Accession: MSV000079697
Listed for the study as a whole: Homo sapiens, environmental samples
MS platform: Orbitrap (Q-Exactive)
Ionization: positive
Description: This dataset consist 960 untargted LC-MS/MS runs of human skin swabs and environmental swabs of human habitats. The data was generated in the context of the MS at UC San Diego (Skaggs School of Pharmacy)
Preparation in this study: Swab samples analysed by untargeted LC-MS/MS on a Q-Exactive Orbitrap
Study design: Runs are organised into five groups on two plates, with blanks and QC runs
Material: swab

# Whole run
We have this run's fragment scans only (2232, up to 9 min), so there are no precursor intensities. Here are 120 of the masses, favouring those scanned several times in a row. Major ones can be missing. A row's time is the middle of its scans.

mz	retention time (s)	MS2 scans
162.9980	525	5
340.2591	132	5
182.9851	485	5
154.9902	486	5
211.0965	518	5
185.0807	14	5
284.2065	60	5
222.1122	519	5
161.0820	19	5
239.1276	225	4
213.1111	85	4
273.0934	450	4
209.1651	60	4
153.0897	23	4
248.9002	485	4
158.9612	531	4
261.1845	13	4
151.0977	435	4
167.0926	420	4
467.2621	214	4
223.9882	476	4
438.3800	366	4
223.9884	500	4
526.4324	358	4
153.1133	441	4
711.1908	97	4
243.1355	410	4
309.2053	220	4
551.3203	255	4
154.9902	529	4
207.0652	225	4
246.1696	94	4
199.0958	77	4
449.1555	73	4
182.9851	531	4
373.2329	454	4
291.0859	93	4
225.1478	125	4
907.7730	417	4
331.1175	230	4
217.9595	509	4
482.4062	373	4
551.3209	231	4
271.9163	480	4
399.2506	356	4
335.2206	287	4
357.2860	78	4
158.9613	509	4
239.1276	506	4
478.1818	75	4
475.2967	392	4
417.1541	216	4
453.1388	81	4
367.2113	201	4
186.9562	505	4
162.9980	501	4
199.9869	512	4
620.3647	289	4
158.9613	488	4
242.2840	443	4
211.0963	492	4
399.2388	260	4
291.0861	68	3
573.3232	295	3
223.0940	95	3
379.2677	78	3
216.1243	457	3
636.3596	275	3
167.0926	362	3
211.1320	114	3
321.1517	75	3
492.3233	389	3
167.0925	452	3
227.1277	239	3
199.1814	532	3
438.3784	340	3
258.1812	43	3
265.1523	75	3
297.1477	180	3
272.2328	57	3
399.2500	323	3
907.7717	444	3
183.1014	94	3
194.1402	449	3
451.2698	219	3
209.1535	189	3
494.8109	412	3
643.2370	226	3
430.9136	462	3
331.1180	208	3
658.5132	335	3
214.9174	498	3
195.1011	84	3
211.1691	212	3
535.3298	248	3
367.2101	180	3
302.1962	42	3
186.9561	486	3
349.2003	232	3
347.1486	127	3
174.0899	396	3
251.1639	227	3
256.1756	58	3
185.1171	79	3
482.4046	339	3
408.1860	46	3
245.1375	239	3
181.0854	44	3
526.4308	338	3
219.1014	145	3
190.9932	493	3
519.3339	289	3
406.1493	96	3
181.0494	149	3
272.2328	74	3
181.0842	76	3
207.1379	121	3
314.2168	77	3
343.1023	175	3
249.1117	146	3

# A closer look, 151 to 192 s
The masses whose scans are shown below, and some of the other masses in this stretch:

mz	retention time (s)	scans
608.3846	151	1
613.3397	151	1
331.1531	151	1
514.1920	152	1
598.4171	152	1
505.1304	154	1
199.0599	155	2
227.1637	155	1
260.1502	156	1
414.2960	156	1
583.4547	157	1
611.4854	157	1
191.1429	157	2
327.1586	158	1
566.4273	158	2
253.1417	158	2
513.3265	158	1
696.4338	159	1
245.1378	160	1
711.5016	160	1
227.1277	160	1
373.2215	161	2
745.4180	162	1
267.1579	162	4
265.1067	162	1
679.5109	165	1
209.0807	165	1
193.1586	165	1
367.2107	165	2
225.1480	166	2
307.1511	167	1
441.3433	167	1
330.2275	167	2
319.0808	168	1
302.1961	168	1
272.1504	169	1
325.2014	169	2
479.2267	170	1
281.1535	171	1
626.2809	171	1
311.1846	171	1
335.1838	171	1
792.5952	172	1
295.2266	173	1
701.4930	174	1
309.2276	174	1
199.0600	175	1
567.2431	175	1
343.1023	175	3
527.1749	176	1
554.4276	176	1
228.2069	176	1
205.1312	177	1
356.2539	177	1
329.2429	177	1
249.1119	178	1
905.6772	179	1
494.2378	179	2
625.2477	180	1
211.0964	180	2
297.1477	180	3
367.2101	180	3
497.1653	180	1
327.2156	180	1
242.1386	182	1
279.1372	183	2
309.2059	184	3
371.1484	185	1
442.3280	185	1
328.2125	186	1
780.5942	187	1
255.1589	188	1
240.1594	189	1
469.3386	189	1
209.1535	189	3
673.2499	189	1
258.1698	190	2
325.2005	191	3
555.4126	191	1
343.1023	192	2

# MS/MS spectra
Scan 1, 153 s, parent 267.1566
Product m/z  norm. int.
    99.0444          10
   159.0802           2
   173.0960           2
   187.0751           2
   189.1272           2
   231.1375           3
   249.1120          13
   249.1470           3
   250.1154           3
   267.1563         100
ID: The ion is C13H24NaO4+. Another ion of the same compound would help confirm this.

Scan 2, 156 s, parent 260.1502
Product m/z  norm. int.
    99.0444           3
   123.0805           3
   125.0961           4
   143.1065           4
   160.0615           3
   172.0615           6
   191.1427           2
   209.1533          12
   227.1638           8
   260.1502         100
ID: Tentative composition C12H22NO5+. A better scan would help confirm this.

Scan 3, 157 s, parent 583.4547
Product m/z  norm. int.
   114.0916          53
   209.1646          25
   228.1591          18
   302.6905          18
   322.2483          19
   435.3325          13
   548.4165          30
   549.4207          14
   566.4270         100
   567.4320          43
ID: Likely formula C30H55N5O5 ([M+NH4]+, ion C30H59N6O5+).
Peak formulas, by exact mass: 566.4270 C30H56N5O5+ (loss of NH3); 548.4165 C30H54N5O4+ (loss of H2O + NH3); 435.3325 C24H43N4O3+; 322.2483 C18H32N3O2+; 228.1591 C12H22NO3+; 209.1646 C12H21N2O+; 114.0916 C6H12NO+
Ranked candidates for C30H55N5O5 [M+NH4]+: O=C1CCCCCNC(=O)CCCCCNC(=O)CCCCCNC(=O)CCCCCNC(=O)CCCCCN1 0.49; something else 0.51

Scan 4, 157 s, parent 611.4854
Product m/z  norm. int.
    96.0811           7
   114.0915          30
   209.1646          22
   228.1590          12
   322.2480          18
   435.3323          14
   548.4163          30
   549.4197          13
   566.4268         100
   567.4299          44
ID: Precursor loses C2H7N to 566.4268. By mass alone: 114.0915 C6H12NO+, 96.0811 C6H10N+.

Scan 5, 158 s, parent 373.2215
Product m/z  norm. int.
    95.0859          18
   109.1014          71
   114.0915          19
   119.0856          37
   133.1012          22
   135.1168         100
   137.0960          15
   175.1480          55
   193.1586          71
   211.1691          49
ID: Likely formula C19H32O7 ([M+H]+, ion C19H33O7+). Likely class: Fatty Acyls.
Peak formulas, by exact mass: 211.1691 C13H23O2+; 193.1586 C13H21O+; 175.1480 C13H19+; 137.0960 C9H13O+; 135.1168 C10H15+; 133.1012 C10H13+; 119.0856 C9H11+; 109.1014 C8H13+; 95.0859 C7H11+
Ranked candidates for C19H32O7 [M+H]+: CC1=CC(=O)CC(C)(C)C1CCC(C)OC1OC(CO)C(O)C(O)C1O 0.12; something else 0.88

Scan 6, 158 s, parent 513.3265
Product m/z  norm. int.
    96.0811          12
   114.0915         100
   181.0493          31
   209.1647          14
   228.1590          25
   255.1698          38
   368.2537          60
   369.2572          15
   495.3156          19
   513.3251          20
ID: Candidate ion formulas, none certain: C25H45N4O7+ 0.16. Precursor loses H2O to 495.3156. By mass alone: 114.0915 C6H12NO+, 96.0811 C6H10N+.

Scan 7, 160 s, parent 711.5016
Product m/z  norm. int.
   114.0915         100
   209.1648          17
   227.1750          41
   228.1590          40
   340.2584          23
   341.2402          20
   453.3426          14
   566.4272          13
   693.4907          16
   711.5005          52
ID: Tentative composition C36H67N6O8+.
Peak formulas, by exact mass: 711.5005 C36H67N6O8+ (precursor); 693.4907 C36H65N6O7+ (loss of H2O); 566.4272 C30H56N5O5+; 341.2402 C13H33N4O6+; 340.2584 C18H34N3O3+; 228.1590 C12H22NO3+; 227.1750 C12H23N2O2+; 209.1648 C12H21N2O+; 114.0915 C6H12NO+
Ranked candidates for C36H66N6O8 [M+H]+: NC(=O)CCCCCNC(=O)CCCCCNC(=O)CCCCCNC(=O)CCCCCNC(=O)CCCCCNC(=O)CCCCC(=O)O (in silico) 0.10; something else 0.90

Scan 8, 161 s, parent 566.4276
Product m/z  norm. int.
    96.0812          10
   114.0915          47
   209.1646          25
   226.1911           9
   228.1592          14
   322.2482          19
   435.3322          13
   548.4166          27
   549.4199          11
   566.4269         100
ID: Comes out with scan 3, and together they fit one molecule, C30H55N5O5, as [M+NH4]+ there and [M+H]+ here. [M+H]+ of C30H55N5O5; best candidate, uncertain: O=C1CCCCCNC(=O)CCCCCNC(=O)CCCCCNC(=O)CCCCCNC(=O)CCCCCN1.
Peak formulas, by exact mass: 566.4269 C30H56N5O5+ (precursor); 548.4166 C30H54N5O4+ (loss of H2O); 435.3322 C24H43N4O3+; 322.2482 C18H32N3O2+; 228.1592 C12H22NO3+; 226.1911 C12H24N3O+; 209.1646 C12H21N2O+; 114.0915 C6H12NO+; 96.0812 C6H10N+
Ranked candidates for C30H55N5O5 [M+H]+: O=C1CCCCCNC(=O)CCCCCNC(=O)CCCCCNC(=O)CCCCCNC(=O)CCCCCN1 0.56; something else 0.44

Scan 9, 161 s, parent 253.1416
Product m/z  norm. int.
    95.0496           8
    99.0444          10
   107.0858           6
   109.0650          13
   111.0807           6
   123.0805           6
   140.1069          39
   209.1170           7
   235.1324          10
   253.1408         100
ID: Precursor loses H2O to 235.1324. By mass alone: 111.0807 C7H11O+, 99.0444 C5H7O2+.

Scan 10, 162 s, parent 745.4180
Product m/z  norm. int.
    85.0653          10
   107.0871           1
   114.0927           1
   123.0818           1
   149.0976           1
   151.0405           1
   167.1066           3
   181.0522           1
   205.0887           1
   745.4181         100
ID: Likely HO-PEG16-OH, OCCOCCOCCOCCOCCOCCOCCOCCOCCOCCOCCOCCOCCOCCOCCOCCO (C32H66O17, [M+Na]+). Another ion of the same compound would help confirm this.
Peak formulas, by exact mass: 745.4181 C32H66NaO17+ (precursor); 167.1066 C10H15O2+; 85.0653 C5H9O+

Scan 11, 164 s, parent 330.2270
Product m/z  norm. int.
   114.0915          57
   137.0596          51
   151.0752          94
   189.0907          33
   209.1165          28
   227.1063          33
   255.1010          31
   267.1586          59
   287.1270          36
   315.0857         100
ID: Tentative composition C17H32NO5+.

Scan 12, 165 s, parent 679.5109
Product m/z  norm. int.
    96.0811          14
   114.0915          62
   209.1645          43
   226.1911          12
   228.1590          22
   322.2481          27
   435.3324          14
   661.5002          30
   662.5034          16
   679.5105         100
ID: Tentative composition C36H67N6O6+. A better scan would help confirm this.
Peak formulas, by exact mass: 679.5105 C36H67N6O6+ (precursor); 661.5002 C36H65N6O5+ (loss of H2O); 435.3324 C24H43N4O3+; 322.2481 C18H32N3O2+; 228.1590 C12H22NO3+; 226.1911 C12H24N3O+; 209.1645 C12H21N2O+; 114.0915 C6H12NO+; 96.0811 C6H10N+

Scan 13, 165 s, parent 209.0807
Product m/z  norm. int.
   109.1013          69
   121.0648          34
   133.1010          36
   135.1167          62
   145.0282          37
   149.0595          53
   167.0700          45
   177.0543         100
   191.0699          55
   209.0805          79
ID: [M+H]+ of C11H12O4; best candidate, uncertain: Sinapaldehyde, COc1cc(C=CC=O)cc(OC)c1O.
Peak formulas, by exact mass: 209.0805 C11H13O4+ (precursor); 191.0699 C11H11O3+ (loss of H2O); 177.0543 C10H9O3+ (loss of CH4O); 167.0700 C9H11O3+ (loss of C2H2O); 149.0595 C9H9O2+ (loss of C2H4O2); 145.0282 C9H5O2+; 121.0648 C8H9O+ (loss of C3H4O3); 109.1013 C8H13+ (loss of C3O4)
Ranked candidates for C11H12O4 [M+H]+: Sinapaldehyde, COc1cc(C=CC=O)cc(OC)c1O 0.53; something else 0.47

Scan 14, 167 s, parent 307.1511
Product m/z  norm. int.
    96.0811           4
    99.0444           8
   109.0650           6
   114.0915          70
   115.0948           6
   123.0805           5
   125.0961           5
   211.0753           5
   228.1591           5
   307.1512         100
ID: Likely formula C15H24O5 ([M+Na]+, ion C15H24NaO5+).

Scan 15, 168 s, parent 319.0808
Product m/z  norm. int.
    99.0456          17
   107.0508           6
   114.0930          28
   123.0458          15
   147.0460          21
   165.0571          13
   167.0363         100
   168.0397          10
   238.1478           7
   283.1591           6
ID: The ion is C16H15O7+. A better scan would help confirm this. Some main peaks are unassigned, so the spectrum may be mixed.

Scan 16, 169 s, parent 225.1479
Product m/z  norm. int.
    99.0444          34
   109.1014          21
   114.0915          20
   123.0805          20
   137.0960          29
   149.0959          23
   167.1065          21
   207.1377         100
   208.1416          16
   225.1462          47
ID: Likely formula C13H20O3 ([M+H]+, ion C13H21O3+).
Peak formulas, by exact mass: 225.1462 C13H21O3+ (precursor); 207.1377 C13H19O2+ (loss of H2O); 167.1065 C10H15O2+ (loss of C3H6O); 149.0959 C10H13O+ (loss of C3H8O2); 137.0960 C9H13O+ (loss of C4H8O2); 109.1014 C8H13+; 99.0444 C5H7O2+

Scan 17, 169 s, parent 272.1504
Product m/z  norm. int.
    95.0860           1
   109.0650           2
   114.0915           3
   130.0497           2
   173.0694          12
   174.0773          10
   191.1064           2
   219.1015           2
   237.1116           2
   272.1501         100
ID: [M+H]+ of C14H17N5O; best candidate, uncertain: 1,N6-4-Oxo-(2E)-nonenal-adenine, CCCCCC(=O)Cc1cnc2c3[nH]cnc3ncn12.
Peak formulas, by exact mass: 272.1501 C14H18N5O+ (precursor); 174.0773 C8H8N5+ (loss of C6H10O); 173.0694 C8H7N5+•; 114.0915 C6H12NO+; 109.0650 C7H9O+; 95.0860 C7H11+
Ranked candidates for C14H17N5O [M+H]+: 1,N6-4-Oxo-(2E)-nonenal-adenine, CCCCCC(=O)Cc1cnc2c3[nH]cnc3ncn12 0.67; something else 0.33

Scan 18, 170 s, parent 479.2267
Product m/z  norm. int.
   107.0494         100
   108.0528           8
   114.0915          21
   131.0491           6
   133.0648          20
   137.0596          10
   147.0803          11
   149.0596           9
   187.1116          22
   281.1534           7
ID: Tentatively OCC1OC(OC(CCc2ccc(O)cc2)CC(O)CCc2ccc(O)cc2)C(O)C(O)C1O or a related isomer (C25H34O9, [M+H]+).
Peak formulas, by exact mass: 281.1534 C19H21O2+; 187.1116 C13H15O+; 149.0596 C9H9O2+; 147.0803 C10H11O+; 137.0596 C8H9O2+; 133.0648 C9H9O+; 131.0491 C9H7O+; 107.0494 C7H7O+
Ranked candidates for C25H34O9 [M+H]+: OCC1OC(OC(CCc2ccc(O)cc2)CC(O)CCc2ccc(O)cc2)C(O)C(O)C1O 0.19; something else 0.81

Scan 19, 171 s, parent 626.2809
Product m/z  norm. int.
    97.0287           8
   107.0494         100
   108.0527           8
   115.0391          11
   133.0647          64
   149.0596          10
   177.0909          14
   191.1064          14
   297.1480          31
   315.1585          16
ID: Likely formula C30H40O13 ([M+NH4]+, ion C30H44NO13+).
Peak formulas, by exact mass: 315.1585 C19H23O4+; 297.1480 C19H21O3+; 191.1064 C12H15O2+; 177.0909 C11H13O2+; 149.0596 C9H9O2+; 133.0647 C9H9O+; 115.0391 C5H7O3+; 107.0494 C7H7O+; 97.0287 C5H5O2+
Ranked candidates for C30H40O13 [M+NH4]+: O=C(CCc1ccc(O)cc1)CC(CCc1ccc(O)cc1)OC1OC(CO)C(O)C(O)C1OC1OCC(O)(CO)C1O 0.05; O=C(CCc1ccc(O)cc1)CC(CCc1ccc(O)cc1)OC1OC(COC2OC(CO)C(O)C2O)C(O)C(O)C1O 0.04; O=C(CCc1ccc(O)cc1)CC(CCc1ccc(O)cc1)OC1OC(COC2OCC(O)(CO)C2O)C(O)C(O)C1O 0.04; O=C(CCc1ccc(O)cc1)CC(CCc1ccc(O)cc1)OC1OCC(O)C(OC2OC(CO)C(O)C(O)C2O)C1O 0.03; something else 0.84

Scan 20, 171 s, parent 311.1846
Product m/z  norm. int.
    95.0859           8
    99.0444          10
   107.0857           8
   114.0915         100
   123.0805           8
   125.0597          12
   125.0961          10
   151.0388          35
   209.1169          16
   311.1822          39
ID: Tentative composition C17H27O5+. Possibly formed in the source.

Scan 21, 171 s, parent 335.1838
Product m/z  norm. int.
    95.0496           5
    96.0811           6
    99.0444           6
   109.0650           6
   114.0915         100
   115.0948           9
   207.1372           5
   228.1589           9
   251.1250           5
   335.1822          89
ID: Tentative composition C17H28NaO5+. A better scan would help confirm this. Some main peaks are unassigned, so the spectrum may be mixed.

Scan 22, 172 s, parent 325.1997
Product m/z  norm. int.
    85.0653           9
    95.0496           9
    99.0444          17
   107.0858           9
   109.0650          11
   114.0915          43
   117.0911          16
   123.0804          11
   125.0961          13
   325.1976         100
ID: By mass alone: 117.0911 C6H13O2+, 114.0915 C6H12NO+, 109.0650 C7H9O+, 107.0858 C8H11+, 99.0444 C5H7O2+, 95.0496 C6H7O+, 85.0653 C5H9O+.

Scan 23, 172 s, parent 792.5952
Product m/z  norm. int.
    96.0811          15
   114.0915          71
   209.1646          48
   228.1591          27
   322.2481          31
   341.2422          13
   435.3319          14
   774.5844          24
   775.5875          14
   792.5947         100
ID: Precursor loses H2O to 774.5844. By mass alone: 114.0915 C6H12NO+, 96.0811 C6H10N+.

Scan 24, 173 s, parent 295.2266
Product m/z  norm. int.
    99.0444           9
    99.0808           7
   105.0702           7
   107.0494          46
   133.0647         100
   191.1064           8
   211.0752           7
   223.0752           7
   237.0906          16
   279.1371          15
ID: Likely formula C18H30O3 ([M+H]+, ion C18H31O3+).
Peak formulas, by exact mass: 133.0647 C9H9O+; 107.0494 C7H7O+; 105.0702 C8H9+; 99.0808 C6H11O+; 99.0444 C5H7O2+

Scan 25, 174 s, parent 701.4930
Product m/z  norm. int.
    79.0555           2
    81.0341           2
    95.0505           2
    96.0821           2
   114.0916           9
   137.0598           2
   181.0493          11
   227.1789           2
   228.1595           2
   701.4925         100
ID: Likely formula C36H66N6O6 ([M+Na]+, ion C36H66N6NaO6+). Another ion of the same compound would help confirm this.
Peak formulas, by exact mass: 701.4925 C36H66N6NaO6+ (precursor); 228.1595 C12H22NO3+; 227.1789 C17H23+; 137.0598 C8H9O2+; 114.0916 C6H12NO+; 81.0341 C5H5O+

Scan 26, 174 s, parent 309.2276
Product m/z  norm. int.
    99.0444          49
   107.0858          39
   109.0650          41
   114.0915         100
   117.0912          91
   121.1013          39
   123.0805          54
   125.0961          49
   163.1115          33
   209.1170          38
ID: Likely formula C15H32O6 ([M+H]+, ion C15H33O6+). Likely class: Organooxygen compounds. A better scan would help confirm this.
Peak formulas, by exact mass: 163.1115 C11H15O+; 117.0912 C6H13O2+; 109.0650 C7H9O+; 107.0858 C8H11+; 99.0444 C5H7O2+
Ranked candidates for C15H32O6 [M+H]+: PPG (5), CC(O)COC(C)COC(C)COC(C)COC(C)CO 0.24; OCCCOCCCOCCCOCCCOCCCO 0.05; CC(O)COCC(C)OC(C)COCC(C)OC(C)CO 0.03; something else 0.68

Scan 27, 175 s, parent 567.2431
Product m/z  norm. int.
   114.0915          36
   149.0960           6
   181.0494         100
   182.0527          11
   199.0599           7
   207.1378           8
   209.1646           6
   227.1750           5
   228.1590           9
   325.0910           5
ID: Tentative composition C28H39O12+. A better scan would help confirm this.
Peak formulas, by exact mass: 325.0910 C15H17O8+; 207.1378 C13H19O2+; 199.0599 C9H11O5+; 181.0494 C9H9O4+; 149.0960 C10H13O+

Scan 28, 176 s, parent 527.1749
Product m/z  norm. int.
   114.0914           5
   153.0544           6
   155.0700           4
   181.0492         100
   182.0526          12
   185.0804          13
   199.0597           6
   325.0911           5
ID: Tentatively COc1cc(C(=O)OCC2OC(Oc3cc(OC)c(OC)c(OC)c3)C(O)C(O)C2O)cc(OC)c1O or a related isomer (C24H30O13, [M+H]+). Likely class: Tannins.
Peak formulas, by exact mass: 325.0911 C15H17O8+; 199.0597 C9H11O5+; 185.0804 C9H13O4+; 181.0492 C9H9O4+; 155.0700 C8H11O3+; 153.0544 C8H9O3+
Ranked candidates for C24H30O13 [M+H]+: COc1cc(C(=O)OCC2OC(Oc3cc(OC)c(OC)c(OC)c3)C(O)C(O)C2O)cc(OC)c1O 0.12; COc1cc(OC)c(OC2OC(COC(=O)c3cc(OC)c(O)c(OC)c3)C(O)C(O)C2O)c(OC)c1 (in silico) 0.04; something else 0.84

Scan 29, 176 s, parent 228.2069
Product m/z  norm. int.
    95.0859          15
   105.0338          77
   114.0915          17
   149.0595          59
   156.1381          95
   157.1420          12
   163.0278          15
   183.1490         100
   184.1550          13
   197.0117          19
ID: Tentative composition C12H26N3O+. A better scan would help confirm this.
Peak formulas, by exact mass: 183.1490 C10H19N2O+ (loss of C2H7N); 156.1381 C9H18NO+ (loss of C3H8N2); 114.0915 C6H12NO+; 105.0338 C7H5O+; 95.0859 C7H11+

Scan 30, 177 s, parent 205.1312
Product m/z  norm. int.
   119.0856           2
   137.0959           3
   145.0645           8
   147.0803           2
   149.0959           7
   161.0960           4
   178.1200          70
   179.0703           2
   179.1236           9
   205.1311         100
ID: Tentative composition C10H18N2NaO+.
Peak formulas, by exact mass: 205.1311 C10H18N2NaO+ (precursor); 178.1200 C9H17NNaO+ (loss of HCN); 149.0959 C10H13O+

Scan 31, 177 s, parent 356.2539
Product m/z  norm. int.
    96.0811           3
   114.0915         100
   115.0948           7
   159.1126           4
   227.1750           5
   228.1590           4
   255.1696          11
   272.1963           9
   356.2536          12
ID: Likely formula C18H33N3O4 ([M+H]+, ion C18H34N3O4+). Likely class: Fatty Acyls.
Peak formulas, by exact mass: 356.2536 C18H34N3O4+ (precursor); 272.1963 C13H26N3O3+ (loss of C5H8O); 255.1696 C13H23N2O3+; 228.1590 C12H22NO3+; 227.1750 C12H23N2O2+; 114.0915 C6H12NO+

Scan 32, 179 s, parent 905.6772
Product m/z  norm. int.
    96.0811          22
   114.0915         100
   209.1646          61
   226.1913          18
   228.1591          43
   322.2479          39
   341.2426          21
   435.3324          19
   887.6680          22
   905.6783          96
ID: Likely formula C24H44N4O4 ([2M+H]+, ion C48H89N8O8+). Another ion of the same compound would help confirm this.
Peak formulas, by exact mass: 905.6783 C48H89N8O8+ (precursor); 887.6680 C48H87N8O7+ (loss of H2O); 341.2426 C18H33N2O4+; 322.2479 C18H32N3O2+; 228.1591 C12H22NO3+; 226.1913 C12H24N3O+; 209.1646 C12H21N2O+; 114.0915 C6H12NO+; 96.0811 C6H10N+

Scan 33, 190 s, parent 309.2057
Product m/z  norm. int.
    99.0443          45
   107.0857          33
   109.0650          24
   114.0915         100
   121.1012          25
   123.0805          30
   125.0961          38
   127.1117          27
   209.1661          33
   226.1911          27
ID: The ion is C18H29O4+.
Peak formulas, by exact mass: 127.1117 C8H15O+; 109.0650 C7H9O+; 107.0857 C8H11+; 99.0443 C5H7O2+

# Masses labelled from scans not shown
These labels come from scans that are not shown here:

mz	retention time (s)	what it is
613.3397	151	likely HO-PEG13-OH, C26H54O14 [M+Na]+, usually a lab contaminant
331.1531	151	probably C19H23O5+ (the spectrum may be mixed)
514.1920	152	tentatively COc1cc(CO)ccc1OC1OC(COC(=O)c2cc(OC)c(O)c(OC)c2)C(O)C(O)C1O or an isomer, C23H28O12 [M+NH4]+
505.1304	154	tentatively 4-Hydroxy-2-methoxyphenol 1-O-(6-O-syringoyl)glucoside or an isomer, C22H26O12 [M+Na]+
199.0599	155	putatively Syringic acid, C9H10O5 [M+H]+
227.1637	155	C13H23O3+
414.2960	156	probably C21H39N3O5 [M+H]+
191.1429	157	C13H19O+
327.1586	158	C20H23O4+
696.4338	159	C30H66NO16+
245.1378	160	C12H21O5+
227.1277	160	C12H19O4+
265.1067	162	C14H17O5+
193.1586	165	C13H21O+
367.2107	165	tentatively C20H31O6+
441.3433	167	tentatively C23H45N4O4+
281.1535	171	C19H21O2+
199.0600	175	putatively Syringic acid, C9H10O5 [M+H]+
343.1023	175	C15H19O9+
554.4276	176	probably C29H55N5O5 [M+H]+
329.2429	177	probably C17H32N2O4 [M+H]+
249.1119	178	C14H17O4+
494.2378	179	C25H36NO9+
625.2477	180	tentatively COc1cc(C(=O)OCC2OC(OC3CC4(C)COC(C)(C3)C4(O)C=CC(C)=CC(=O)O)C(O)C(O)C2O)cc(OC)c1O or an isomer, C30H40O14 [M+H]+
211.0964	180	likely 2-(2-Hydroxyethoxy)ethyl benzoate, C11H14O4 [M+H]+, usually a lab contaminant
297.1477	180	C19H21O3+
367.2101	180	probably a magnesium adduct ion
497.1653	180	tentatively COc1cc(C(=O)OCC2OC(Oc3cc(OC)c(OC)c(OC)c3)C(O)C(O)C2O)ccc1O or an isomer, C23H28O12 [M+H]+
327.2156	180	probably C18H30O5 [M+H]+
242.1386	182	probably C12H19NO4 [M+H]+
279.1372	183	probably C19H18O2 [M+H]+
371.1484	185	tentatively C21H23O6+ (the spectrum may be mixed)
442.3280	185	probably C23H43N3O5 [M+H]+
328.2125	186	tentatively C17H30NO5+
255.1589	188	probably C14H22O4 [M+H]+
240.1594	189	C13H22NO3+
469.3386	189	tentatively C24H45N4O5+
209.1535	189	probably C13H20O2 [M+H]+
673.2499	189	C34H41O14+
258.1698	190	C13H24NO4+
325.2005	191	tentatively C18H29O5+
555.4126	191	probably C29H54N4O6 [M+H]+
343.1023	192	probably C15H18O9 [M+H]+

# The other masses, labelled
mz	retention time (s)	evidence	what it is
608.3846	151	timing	probably [M+NH4]+ of the molecule that gives 613.3397 (likely HO-PEG13-OH), usually a lab contaminant
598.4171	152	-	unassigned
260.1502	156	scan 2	tentatively C12H22NO5+
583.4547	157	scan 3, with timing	probably [M+NH4]+ of the molecule that gives 566.4273 (C30H55N5O5), usually a lab contaminant
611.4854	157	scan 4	unassigned
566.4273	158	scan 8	tentatively O=C1CCCCCNC(=O)CCCCCNC(=O)CCCCCNC(=O)CCCCCNC(=O)CCCCCN1, C30H55N5O5 [M+H]+, usually a lab contaminant
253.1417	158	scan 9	unassigned
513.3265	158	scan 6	unassigned
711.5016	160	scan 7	tentatively C36H67N6O8+
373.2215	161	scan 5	probably C19H32O7 [M+H]+
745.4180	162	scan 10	likely HO-PEG16-OH, C32H66O17 [M+Na]+, usually a lab contaminant
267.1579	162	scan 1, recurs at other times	probably C13H24NaO4+ (perhaps background, or a peak's tail)
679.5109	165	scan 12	tentatively C36H67N6O6+
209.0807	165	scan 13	tentatively Sinapaldehyde, C11H12O4 [M+H]+
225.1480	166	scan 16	probably C13H20O3 [M+H]+
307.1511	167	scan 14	probably C15H24O5 [M+Na]+
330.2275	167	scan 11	tentatively C17H32NO5+
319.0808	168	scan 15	probably C16H15O7+ (the spectrum may be mixed)
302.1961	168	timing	probably [M+NH4]+ of the molecule that gives 307.1511 (C15H24O5)
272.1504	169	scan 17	tentatively 1,N6-4-Oxo-(2E)-nonenal-adenine, C14H17N5O [M+H]+
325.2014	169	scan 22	unassigned
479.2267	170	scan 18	tentatively OCC1OC(OC(CCc2ccc(O)cc2)CC(O)CCc2ccc(O)cc2)C(O)C(O)C1O or an isomer, C25H34O9 [M+H]+
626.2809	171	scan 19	probably C30H40O13 [M+NH4]+
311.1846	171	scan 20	tentatively C17H27O5+
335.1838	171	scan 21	tentatively C17H28NaO5+ (the spectrum may be mixed)
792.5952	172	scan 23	unassigned
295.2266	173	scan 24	probably C18H30O3 [M+H]+
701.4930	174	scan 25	probably C36H66N6O6 [M+Na]+
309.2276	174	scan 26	probably C15H32O6 [M+H]+
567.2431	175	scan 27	tentatively C28H39O12+
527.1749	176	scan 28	tentatively COc1cc(C(=O)OCC2OC(Oc3cc(OC)c(OC)c(OC)c3)C(O)C(O)C2O)cc(OC)c1O or an isomer, C24H30O13 [M+H]+
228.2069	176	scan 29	tentatively C12H26N3O+
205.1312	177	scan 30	tentatively C10H18N2NaO+
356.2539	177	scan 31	probably C18H33N3O4 [M+H]+
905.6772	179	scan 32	probably C24H44N4O4 [2M+H]+
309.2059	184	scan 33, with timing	probably [M+H-H2O]+ of the molecule that gives 327.2156 (C18H30O5)
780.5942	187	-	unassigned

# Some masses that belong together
- At 151 s, 2 masses probably come from one molecule, likely HO-PEG13-OH (C26H54O14), usually a lab contaminant: 613.3397 [M+Na]+ and 608.3846 [M+NH4]+.
- At 158 s, 2 masses probably come from one molecule, tentatively O=C1CCCCCNC(=O)CCCCCNC(=O)CCCCCNC(=O)CCCCCNC(=O)CCCCCN1 (C30H55N5O5), usually a lab contaminant: 566.4273 [M+H]+ and 583.4547 [M+NH4]+.
- At 167 s, 2 masses probably come from one molecule, C15H24O5: 307.1511 [M+Na]+ and 302.1961 [M+NH4]+.
- At 180 s, 2 masses probably come from one molecule, C18H30O5: 327.2156 [M+H]+ and 309.2059 [M+H-H2O]+.